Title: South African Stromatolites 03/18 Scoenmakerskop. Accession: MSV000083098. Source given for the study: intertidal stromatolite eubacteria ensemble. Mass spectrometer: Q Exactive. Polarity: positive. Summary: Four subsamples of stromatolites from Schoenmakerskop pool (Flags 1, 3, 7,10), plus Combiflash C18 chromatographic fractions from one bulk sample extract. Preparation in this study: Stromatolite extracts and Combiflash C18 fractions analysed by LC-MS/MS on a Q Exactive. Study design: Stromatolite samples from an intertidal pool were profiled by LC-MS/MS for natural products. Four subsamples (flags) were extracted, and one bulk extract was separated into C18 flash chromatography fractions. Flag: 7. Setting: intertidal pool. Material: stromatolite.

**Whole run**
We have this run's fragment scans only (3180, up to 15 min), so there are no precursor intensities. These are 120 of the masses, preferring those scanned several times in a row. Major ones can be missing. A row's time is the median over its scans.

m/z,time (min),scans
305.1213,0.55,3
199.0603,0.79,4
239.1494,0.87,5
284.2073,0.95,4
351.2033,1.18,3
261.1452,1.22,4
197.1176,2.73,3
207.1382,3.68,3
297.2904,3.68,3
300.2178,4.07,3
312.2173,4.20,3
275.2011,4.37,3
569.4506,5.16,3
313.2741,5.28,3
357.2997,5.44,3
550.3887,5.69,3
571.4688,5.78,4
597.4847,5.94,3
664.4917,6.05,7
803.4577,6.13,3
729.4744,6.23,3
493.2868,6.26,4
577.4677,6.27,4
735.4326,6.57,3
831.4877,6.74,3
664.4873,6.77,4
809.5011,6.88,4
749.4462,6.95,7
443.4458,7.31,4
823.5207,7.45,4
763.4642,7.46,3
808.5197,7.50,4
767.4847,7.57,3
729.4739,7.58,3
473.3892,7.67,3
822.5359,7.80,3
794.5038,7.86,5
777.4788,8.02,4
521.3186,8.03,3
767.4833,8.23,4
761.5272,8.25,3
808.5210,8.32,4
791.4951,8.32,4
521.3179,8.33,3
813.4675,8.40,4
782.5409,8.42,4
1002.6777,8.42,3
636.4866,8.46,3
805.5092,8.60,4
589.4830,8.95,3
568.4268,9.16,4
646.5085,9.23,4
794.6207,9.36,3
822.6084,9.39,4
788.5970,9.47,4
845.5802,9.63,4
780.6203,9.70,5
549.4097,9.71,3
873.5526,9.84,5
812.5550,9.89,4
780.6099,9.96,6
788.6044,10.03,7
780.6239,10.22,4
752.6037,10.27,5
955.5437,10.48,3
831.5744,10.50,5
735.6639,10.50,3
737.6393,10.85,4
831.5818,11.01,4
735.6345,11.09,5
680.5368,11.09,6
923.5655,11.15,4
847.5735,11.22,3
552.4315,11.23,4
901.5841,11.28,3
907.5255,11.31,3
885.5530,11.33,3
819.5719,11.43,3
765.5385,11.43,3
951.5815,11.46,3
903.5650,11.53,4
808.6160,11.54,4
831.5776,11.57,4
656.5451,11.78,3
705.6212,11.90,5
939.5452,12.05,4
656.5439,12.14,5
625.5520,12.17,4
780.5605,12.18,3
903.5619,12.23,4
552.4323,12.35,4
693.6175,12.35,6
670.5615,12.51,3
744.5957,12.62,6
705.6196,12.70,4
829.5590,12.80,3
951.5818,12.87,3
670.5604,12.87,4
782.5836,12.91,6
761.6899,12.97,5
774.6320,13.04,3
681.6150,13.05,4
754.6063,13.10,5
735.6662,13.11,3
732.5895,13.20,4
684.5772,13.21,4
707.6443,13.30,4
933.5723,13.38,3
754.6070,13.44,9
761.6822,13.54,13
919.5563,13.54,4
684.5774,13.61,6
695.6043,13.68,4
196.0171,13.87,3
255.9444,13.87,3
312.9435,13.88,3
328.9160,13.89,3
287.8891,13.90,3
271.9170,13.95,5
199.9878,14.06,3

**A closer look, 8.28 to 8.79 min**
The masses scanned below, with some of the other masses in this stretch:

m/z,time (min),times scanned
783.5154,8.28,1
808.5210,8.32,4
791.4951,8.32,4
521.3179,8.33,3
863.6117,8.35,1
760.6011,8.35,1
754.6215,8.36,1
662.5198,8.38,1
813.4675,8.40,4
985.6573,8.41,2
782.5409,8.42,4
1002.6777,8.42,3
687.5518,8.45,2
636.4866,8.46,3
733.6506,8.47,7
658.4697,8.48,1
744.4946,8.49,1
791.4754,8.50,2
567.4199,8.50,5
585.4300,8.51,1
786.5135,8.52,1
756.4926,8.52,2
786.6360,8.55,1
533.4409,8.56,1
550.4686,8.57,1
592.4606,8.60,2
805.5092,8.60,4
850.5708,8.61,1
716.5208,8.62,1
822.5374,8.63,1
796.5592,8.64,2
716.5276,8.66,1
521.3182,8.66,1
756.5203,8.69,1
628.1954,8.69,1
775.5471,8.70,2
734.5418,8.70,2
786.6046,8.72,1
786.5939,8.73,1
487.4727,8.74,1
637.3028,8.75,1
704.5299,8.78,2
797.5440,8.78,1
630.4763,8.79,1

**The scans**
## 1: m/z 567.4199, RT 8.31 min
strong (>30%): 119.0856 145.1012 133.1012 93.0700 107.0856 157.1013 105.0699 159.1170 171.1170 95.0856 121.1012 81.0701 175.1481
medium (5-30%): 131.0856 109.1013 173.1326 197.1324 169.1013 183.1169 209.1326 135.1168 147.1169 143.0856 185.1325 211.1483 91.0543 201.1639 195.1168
Ion formula C40H55O2+; adduct and structure open. Estimated probability 1.00.
Peak formulas, by exact mass: 81.0701 = C6H9+ | 91.0543 = C7H7+ | 93.0700 = C7H9+ | 95.0856 = C7H11+ | 105.0699 = C8H9+ | 107.0856 = C8H11+ | 109.1013 = C8H13+ | 119.0856 = C9H11+ | 121.1012 = C9H13+ | 131.0856 = C10H11+ | 133.1012 = C10H13+ | 135.1168 = C10H15+ | 143.0856 = C11H11+ | 145.1012 = C11H13+ | 147.1169 = C11H15+ | 157.1013 = C12H13+ | 159.1170 = C12H15+ | 169.1013 = C13H13+ | 171.1170 = C13H15+ | 173.1326 = C13H17+ | 175.1481 = C13H19+ | 183.1169 = C14H15+ | 185.1325 = C14H17+ | 195.1168 = C15H15+ | 197.1324 = C15H17+ | 201.1639 = C15H21+ | 209.1326 = C16H17+ | 211.1483 = C16H19+

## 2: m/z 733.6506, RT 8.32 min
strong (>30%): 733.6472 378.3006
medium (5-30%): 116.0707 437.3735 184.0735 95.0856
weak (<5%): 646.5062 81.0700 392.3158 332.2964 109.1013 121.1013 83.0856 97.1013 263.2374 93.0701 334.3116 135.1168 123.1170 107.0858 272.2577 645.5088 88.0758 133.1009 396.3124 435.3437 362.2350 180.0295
Small ions: 121.1013 C9H13+, 116.0707 C5H10NO2+, 109.1013 C8H13+, 97.1013 C7H13+, 95.0856 C7H11+, 83.0856 C6H11+, 81.0700 C6H9+. Formula: undetermined. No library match.

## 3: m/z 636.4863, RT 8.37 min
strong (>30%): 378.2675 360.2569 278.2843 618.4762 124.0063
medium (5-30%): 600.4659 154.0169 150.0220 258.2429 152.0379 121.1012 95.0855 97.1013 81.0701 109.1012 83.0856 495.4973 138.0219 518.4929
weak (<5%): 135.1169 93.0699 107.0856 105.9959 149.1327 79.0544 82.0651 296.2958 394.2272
Ion C34H70NO7S+, likely [M+H]+ of C34H69NO7S; structure open. Estimated probability 0.77.
Peak formulas, by exact mass: 81.0701 = C6H9+ | 83.0856 = C6H11+ | 95.0855 = C7H11+ | 97.1013 = C7H13+ | 109.1012 = C8H13+ | 121.1012 = C9H13+ | 124.0063 = C2H6NO3S+ | 135.1169 = C10H15+ | 138.0219 = C3H8NO3S+ | 150.0220 = C4H8NO3S+ | 152.0379 = C4H10NO3S+ | 154.0169 = C3H8NO4S+ | 258.2429 = C15H32NO2+ | 278.2843 = C19H36N+ | 360.2569 = C19H38NO3S+ | 378.2675 = C19H40NO4S+ | 495.4973 = C33H67S+ | 600.4659 = C34H66NO5S+ loss of 2 H2O | 618.4762 = C34H68NO6S+ loss of H2O

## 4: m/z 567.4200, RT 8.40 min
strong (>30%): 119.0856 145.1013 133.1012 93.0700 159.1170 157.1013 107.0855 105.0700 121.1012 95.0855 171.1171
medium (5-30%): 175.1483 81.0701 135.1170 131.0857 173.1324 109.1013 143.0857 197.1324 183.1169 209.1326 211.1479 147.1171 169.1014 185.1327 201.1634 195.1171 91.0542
Ion formula C40H55O2+; adduct and structure open. Estimated probability 1.00.
Peak formulas, by exact mass: 81.0701 = C6H9+ | 91.0542 = C7H7+ | 93.0700 = C7H9+ | 95.0855 = C7H11+ | 105.0700 = C8H9+ | 107.0855 = C8H11+ | 109.1013 = C8H13+ | 119.0856 = C9H11+ | 121.1012 = C9H13+ | 131.0857 = C10H11+ | 133.1012 = C10H13+ | 135.1170 = C10H15+ | 143.0857 = C11H11+ | 145.1013 = C11H13+ | 147.1171 = C11H15+ | 157.1013 = C12H13+ | 159.1170 = C12H15+ | 169.1014 = C13H13+ | 171.1171 = C13H15+ | 173.1324 = C13H17+ | 175.1483 = C13H19+ | 183.1169 = C14H15+ | 185.1327 = C14H17+ | 195.1171 = C15H15+ | 197.1324 = C15H17+ | 201.1634 = C15H21+ | 209.1326 = C16H17+ | 211.1479 = C16H19+

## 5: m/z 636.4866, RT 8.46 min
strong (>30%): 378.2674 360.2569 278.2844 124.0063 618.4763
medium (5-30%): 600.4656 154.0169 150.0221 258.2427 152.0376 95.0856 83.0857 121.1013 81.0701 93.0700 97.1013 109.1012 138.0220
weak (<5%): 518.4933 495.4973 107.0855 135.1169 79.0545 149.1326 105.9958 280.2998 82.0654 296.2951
Ion C34H70NO7S+, likely [M+H]+ of C34H69NO7S; structure open. Estimated probability 0.77.
Peak formulas, by exact mass: 81.0701 = C6H9+ | 83.0857 = C6H11+ | 93.0700 = C7H9+ | 95.0856 = C7H11+ | 97.1013 = C7H13+ | 107.0855 = C8H11+ | 109.1012 = C8H13+ | 121.1013 = C9H13+ | 124.0063 = C2H6NO3S+ | 135.1169 = C10H15+ | 138.0220 = C3H8NO3S+ | 150.0221 = C4H8NO3S+ | 152.0376 = C4H10NO3S+ | 154.0169 = C3H8NO4S+ | 258.2427 = C15H32NO2+ | 278.2844 = C19H36N+ | 360.2569 = C19H38NO3S+ | 378.2674 = C19H40NO4S+ | 495.4973 = C33H67S+ | 600.4656 = C34H66NO5S+ loss of 2 H2O | 618.4763 = C34H68NO6S+ loss of H2O

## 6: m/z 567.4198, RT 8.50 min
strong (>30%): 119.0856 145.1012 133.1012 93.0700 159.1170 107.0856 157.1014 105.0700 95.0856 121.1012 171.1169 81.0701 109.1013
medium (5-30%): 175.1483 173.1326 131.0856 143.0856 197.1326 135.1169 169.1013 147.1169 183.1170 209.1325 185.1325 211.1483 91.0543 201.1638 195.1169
Ion formula C40H55O2+; adduct and structure open. Estimated probability 1.00.
Peak formulas, by exact mass: 81.0701 = C6H9+ | 91.0543 = C7H7+ | 93.0700 = C7H9+ | 95.0856 = C7H11+ | 105.0700 = C8H9+ | 107.0856 = C8H11+ | 109.1013 = C8H13+ | 119.0856 = C9H11+ | 121.1012 = C9H13+ | 131.0856 = C10H11+ | 133.1012 = C10H13+ | 135.1169 = C10H15+ | 143.0856 = C11H11+ | 145.1012 = C11H13+ | 147.1169 = C11H15+ | 157.1014 = C12H13+ | 159.1170 = C12H15+ | 169.1013 = C13H13+ | 171.1169 = C13H15+ | 173.1326 = C13H17+ | 175.1483 = C13H19+ | 183.1170 = C14H15+ | 185.1325 = C14H17+ | 195.1169 = C15H15+ | 197.1326 = C15H17+ | 201.1638 = C15H21+ | 209.1325 = C16H17+ | 211.1483 = C16H19+

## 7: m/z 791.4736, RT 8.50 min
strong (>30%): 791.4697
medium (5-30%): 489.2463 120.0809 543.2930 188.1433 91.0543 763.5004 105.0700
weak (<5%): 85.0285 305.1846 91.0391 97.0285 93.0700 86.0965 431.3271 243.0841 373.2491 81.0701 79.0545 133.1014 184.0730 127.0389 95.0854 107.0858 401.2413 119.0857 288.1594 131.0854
Small ions: 133.1014 C10H13+, 131.0854 C10H11+, 120.0809 C8H10N+, 119.0857 C9H11+, 107.0858 C8H11+, 105.0700 C8H9+, 97.0285 C5H5O2+, 95.0854 C7H11+, 93.0700 C7H9+, 91.0543 C7H7+, 91.0391 C3H7O3+, 86.0965 C5H12N+, 85.0285 C4H5O2+, 81.0701 C6H9+, 79.0545 C6H7+. Possible markers: 120.0809 (phenylalanine immonium), 91.0543 (benzyl or tropylium). Formula: undetermined. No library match.

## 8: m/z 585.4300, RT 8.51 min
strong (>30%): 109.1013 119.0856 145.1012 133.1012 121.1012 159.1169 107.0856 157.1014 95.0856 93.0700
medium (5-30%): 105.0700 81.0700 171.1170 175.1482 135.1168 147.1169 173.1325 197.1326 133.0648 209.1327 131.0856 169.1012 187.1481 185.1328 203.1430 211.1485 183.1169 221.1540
Ion C40H57O3+, likely [M+H]+ of C40H56O3; structure open. Estimated probability 0.80.
Peak formulas, by exact mass: 81.0700 = C6H9+ | 93.0700 = C7H9+ | 95.0856 = C7H11+ | 105.0700 = C8H9+ | 107.0856 = C8H11+ | 109.1013 = C8H13+ | 119.0856 = C9H11+ | 121.1012 = C9H13+ | 131.0856 = C10H11+ | 133.0648 = C9H9O+ | 133.1012 = C10H13+ | 135.1168 = C10H15+ | 145.1012 = C11H13+ | 147.1169 = C11H15+ | 157.1014 = C12H13+ | 159.1169 = C12H15+ | 169.1012 = C13H13+ | 171.1170 = C13H15+ | 173.1325 = C13H17+ | 175.1482 = C13H19+ | 183.1169 = C14H15+ | 185.1328 = C14H17+ | 187.1481 = C14H19+ | 197.1326 = C15H17+ | 203.1430 = C14H19O+ | 209.1327 = C16H17+ | 211.1485 = C16H19+ | 221.1540 = C14H21O2+
Chance of each structure for C40H56O3 [M+H]+: Antheraxanthin, CC(C=CC=C(C)C=CC1=C(C)CC(O)CC1(C)C)=CC=CC=C(C)C=CC=C(C)C=CC12OC1(C)CC(O)CC2(C)C (24%) | capsanthin, CC(C=CC=C(C)C=CC(=O)C1(C)CC(O)CC1(C)C)=CC=CC=C(C)C=CC=C(C)C=CC1=C(C)CC(O)CC1(C)C (21%) | CC(=O)CCCC(C)(C)C(=O)C=CC(C)=CC=CC(C)=CC=CC=C(C)C=CC=C(C)C=CC12OC1(C)CCCC2(C)C (4%) | other (51%)

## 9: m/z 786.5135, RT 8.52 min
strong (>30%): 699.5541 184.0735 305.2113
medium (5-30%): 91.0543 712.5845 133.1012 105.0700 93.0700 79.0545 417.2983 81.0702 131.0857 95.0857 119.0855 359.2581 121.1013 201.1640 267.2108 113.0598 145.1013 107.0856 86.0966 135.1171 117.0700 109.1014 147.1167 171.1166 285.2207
Small ions: 171.1166 C13H15+, 147.1167 C11H15+, 145.1013 C11H13+, 135.1171 C10H15+, 133.1012 C10H13+, 131.0857 C10H11+, 121.1013 C9H13+, 119.0855 C9H11+, 117.0700 C9H9+, 113.0598 C6H9O2+, 109.1014 C8H13+, 107.0856 C8H11+, 105.0700 C8H9+, 95.0857 C7H11+, 93.0700 C7H9+, 91.0543 C7H7+, 86.0966 C5H12N+, 81.0702 C6H9+, 79.0545 C6H7+. Possible markers: 91.0543 (benzyl or tropylium). Formula: undetermined. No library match.

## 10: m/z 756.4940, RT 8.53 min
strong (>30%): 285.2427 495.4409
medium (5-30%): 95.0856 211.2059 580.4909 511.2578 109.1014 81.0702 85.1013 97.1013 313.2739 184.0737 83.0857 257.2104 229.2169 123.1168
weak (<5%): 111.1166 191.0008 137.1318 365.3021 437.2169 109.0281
The fragments point to sulfoquinovosyldiacylglycerol: SQDG 14:0_14:0, C37H70O12S, [M+NH4]+.
Peak formulas, by exact mass: 81.0702 = C6H9+ | 83.0857 = C6H11+ | 85.1013 = C6H13+ | 95.0856 = C7H11+ | 97.1013 = C7H13+ | 109.1014 = C8H13+ | 111.1166 = C8H15+ | 123.1168 = C9H15+ | 211.2059 = C14H27O+ | 229.2169 = C14H29O2+ | 257.2104 = C15H29O3+ | 285.2427 = C17H33O3+ | 313.2739 = C19H37O3+ | 495.4409 = C31H59O4+ | 511.2578 = C23H43O10S+

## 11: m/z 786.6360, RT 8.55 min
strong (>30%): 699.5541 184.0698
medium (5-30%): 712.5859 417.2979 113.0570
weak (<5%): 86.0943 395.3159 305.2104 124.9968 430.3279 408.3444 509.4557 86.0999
Ion formula probably C45H89NO7P+.

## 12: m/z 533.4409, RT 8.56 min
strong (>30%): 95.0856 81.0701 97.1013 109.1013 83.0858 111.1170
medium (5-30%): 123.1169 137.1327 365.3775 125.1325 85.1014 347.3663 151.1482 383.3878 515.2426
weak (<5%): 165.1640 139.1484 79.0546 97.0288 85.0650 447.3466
Ion C30H61O7+, likely [M+H]+ of C30H60O7; structure open. Estimated probability 0.92.
Peak formulas, by exact mass: 81.0701 = C6H9+ | 83.0858 = C6H11+ | 85.1014 = C6H13+ | 95.0856 = C7H11+ | 97.1013 = C7H13+ | 109.1013 = C8H13+ | 111.1170 = C8H15+ | 123.1169 = C9H15+ | 125.1325 = C9H17+ | 137.1327 = C10H17+ | 151.1482 = C11H19+ | 165.1640 = C12H21+ | 365.3775 = C25H49O+ | 383.3878 = C25H51O2+

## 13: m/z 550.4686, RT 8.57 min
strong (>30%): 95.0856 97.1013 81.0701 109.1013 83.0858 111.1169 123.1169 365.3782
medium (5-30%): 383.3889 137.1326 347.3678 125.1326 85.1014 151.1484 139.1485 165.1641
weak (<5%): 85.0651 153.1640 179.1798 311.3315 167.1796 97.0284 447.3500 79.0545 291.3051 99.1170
Appears at about the same time as scan 12, and the two masses fit one molecule, C30H60O7, as [M+H]+ there and [M+NH4]+ here. So this ion is probably C30H64NO7+.
Peak formulas, by exact mass: 81.0701 = C6H9+ | 83.0858 = C6H11+ | 85.0651 = C5H9O+ | 85.1014 = C6H13+ | 95.0856 = C7H11+ | 97.1013 = C7H13+ | 109.1013 = C8H13+ | 111.1169 = C8H15+ | 123.1169 = C9H15+ | 125.1326 = C9H17+ | 137.1326 = C10H17+ | 139.1485 = C10H19+ | 151.1484 = C11H19+ | 165.1641 = C12H21+ | 383.3889 = C25H51O2+

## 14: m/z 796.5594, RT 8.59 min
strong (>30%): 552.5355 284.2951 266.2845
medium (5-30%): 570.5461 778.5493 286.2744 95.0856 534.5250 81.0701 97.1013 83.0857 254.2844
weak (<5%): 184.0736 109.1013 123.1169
Precursor loses H2O to 778.5493. Small ions: 97.1013 C7H13+, 95.0856 C7H11+, 83.0857 C6H11+, 81.0701 C6H9+. Formula: undetermined. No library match.

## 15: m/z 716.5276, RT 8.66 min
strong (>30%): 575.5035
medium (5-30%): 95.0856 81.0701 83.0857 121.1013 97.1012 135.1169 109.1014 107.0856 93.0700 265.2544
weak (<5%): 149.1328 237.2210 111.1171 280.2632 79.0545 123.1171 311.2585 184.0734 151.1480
Lipid PE 34:2 (C39H74NO8P, [M+H]+), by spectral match.
Peak formulas, by exact mass: 93.0700 = C7H9+ | 95.0856 = C7H11+ | 97.1012 = C7H13+ | 107.0856 = C8H11+ | 109.1014 = C8H13+ | 111.1171 = C8H15+ | 121.1013 = C9H13+ | 123.1171 = C9H15+ | 135.1169 = C10H15+ | 149.1328 = C11H17+ | 151.1480 = C11H19+ | 184.0734 = C5H15NO4P+ | 237.2210 = C16H29O+ | 280.2632 = C18H34NO+ | 311.2585 = C19H35O3+ | 575.5035 = C37H67O4+

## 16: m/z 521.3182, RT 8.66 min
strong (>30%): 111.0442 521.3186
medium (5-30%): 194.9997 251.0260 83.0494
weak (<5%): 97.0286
Small ions: 111.0442 C6H7O2+, 83.0494 C5H7O+. Formula: undetermined. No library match.

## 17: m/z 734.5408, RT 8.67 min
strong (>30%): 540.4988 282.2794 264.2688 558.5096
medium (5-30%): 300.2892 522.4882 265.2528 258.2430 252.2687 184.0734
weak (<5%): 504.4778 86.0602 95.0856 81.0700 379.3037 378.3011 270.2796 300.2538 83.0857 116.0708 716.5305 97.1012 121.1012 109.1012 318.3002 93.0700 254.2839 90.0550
Ion C39H76NO11+, likely [M+H]+ of C39H75NO11; structure open. Estimated probability 0.94.
Peak formulas, by exact mass: 81.0700 = C6H9+ | 86.0602 = C4H8NO+ | 95.0856 = C7H11+ | 252.2687 = C17H34N+ | 258.2430 = C15H32NO2+ | 264.2688 = C18H34N+ | 265.2528 = C18H33O+ | 270.2796 = C17H36NO+ | 282.2794 = C18H36NO+ | 300.2892 = C18H38NO2+ | 378.3011 = C23H40NO3+ | 504.4778 = C33H62NO2+ | 522.4882 = C33H64NO3+ | 540.4988 = C33H66NO4+ | 558.5096 = C33H68NO5+
Chance of each structure for C39H75NO11 [M+H]+: CCCCCCCCCCCCCCC(O)C(O)C(COC1OC(C(=O)O)C(O)C(O)C1O)NC(=O)C(O)CCCCCCCCCCCCC (in silico) (19%) | other (81%)

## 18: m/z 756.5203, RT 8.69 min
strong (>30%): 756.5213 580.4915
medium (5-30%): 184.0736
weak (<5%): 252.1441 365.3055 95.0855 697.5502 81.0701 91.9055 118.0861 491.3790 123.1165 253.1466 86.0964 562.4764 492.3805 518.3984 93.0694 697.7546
Ion C39H75NNaO11+, likely [M+Na]+ of C39H75NO11; structure open. Another ion of the same compound would help confirm this. Estimated probability 0.80.
Peak formulas, by exact mass: 95.0855 = C7H11+ | 252.1441 = C10H22NO6+ | 365.3055 = C23H41O3+ | 580.4915 = C33H67NNaO5+ | 756.5213 = precursor

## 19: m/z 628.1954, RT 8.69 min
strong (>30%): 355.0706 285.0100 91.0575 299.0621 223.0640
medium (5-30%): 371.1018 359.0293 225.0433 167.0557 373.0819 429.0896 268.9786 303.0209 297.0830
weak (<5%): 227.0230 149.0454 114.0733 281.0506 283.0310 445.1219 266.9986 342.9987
Likely siloxane background ion. Estimated probability 0.95.

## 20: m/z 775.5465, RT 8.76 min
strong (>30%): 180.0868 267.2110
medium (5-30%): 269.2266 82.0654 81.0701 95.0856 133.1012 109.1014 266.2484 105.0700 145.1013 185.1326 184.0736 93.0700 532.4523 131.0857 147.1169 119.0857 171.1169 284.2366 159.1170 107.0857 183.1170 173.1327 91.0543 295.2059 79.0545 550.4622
Small ions: 173.1327 C13H17+, 171.1169 C13H15+, 159.1170 C12H15+, 147.1169 C11H15+, 145.1013 C11H13+, 133.1012 C10H13+, 131.0857 C10H11+, 119.0857 C9H11+, 109.1014 C8H13+, 107.0857 C8H11+, 105.0700 C8H9+, 95.0856 C7H11+, 93.0700 C7H9+, 91.0543 C7H7+, 82.0654 C5H8N+, 81.0701 C6H9+, 79.0545 C6H7+. Formula: undetermined. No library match.

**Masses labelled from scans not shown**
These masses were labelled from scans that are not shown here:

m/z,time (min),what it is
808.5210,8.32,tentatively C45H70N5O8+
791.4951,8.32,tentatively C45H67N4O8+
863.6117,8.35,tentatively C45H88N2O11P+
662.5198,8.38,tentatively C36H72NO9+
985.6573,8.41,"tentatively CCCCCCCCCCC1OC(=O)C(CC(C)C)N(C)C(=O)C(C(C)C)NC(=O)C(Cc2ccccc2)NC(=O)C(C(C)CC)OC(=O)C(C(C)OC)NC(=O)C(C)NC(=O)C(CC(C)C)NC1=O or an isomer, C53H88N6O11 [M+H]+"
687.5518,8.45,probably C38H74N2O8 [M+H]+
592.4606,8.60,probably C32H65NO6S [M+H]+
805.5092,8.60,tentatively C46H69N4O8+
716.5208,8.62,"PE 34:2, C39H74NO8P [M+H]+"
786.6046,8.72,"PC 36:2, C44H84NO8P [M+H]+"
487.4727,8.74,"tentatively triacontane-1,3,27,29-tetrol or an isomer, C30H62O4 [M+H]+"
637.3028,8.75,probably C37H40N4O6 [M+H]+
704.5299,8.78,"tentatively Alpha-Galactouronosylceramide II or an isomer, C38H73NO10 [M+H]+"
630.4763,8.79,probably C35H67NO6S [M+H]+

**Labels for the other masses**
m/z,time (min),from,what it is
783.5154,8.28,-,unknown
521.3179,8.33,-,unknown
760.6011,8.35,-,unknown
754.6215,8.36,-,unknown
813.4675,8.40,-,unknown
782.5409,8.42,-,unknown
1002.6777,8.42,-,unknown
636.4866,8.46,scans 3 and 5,probably C34H69NO7S [M+H]+
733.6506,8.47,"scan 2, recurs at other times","unknown (perhaps background, or a peak's tail)"
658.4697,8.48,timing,probably [M+Na]+ of the molecule that gives 636.4866 (C34H69NO7S)
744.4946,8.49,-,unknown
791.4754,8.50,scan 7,unknown
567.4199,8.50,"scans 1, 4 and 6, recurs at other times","C40H55O2+ (perhaps background, or a peak's tail)"
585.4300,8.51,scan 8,probably C40H56O3 [M+H]+
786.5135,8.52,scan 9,unknown
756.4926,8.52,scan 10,"SQDG 14:0_14:0, C37H70O12S [M+NH4]+"
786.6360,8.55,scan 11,tentatively C45H89NO7P+
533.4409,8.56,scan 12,probably C30H60O7 [M+H]+
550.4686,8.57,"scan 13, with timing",probably [M+NH4]+ of the molecule that gives 533.4409 (C30H60O7)
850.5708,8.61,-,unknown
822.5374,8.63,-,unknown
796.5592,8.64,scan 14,unknown
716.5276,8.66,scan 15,"putatively PE 34:2, C39H74NO8P [M+H]+"
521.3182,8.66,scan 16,unknown
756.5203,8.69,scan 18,probably C39H75NO11 [M+Na]+
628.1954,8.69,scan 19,probably a siloxane background ion
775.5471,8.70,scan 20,unknown
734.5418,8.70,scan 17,probably C39H75NO11 [M+H]+
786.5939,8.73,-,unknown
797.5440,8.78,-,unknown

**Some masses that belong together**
- At 8.46 min, 2 masses probably come from one molecule, C34H69NO7S: 636.4866 [M+H]+ and 658.4697 [M+Na]+.
- At 8.56 min, 2 masses probably come from one molecule, C30H60O7: 533.4409 [M+H]+ and 550.4686 [M+NH4]+.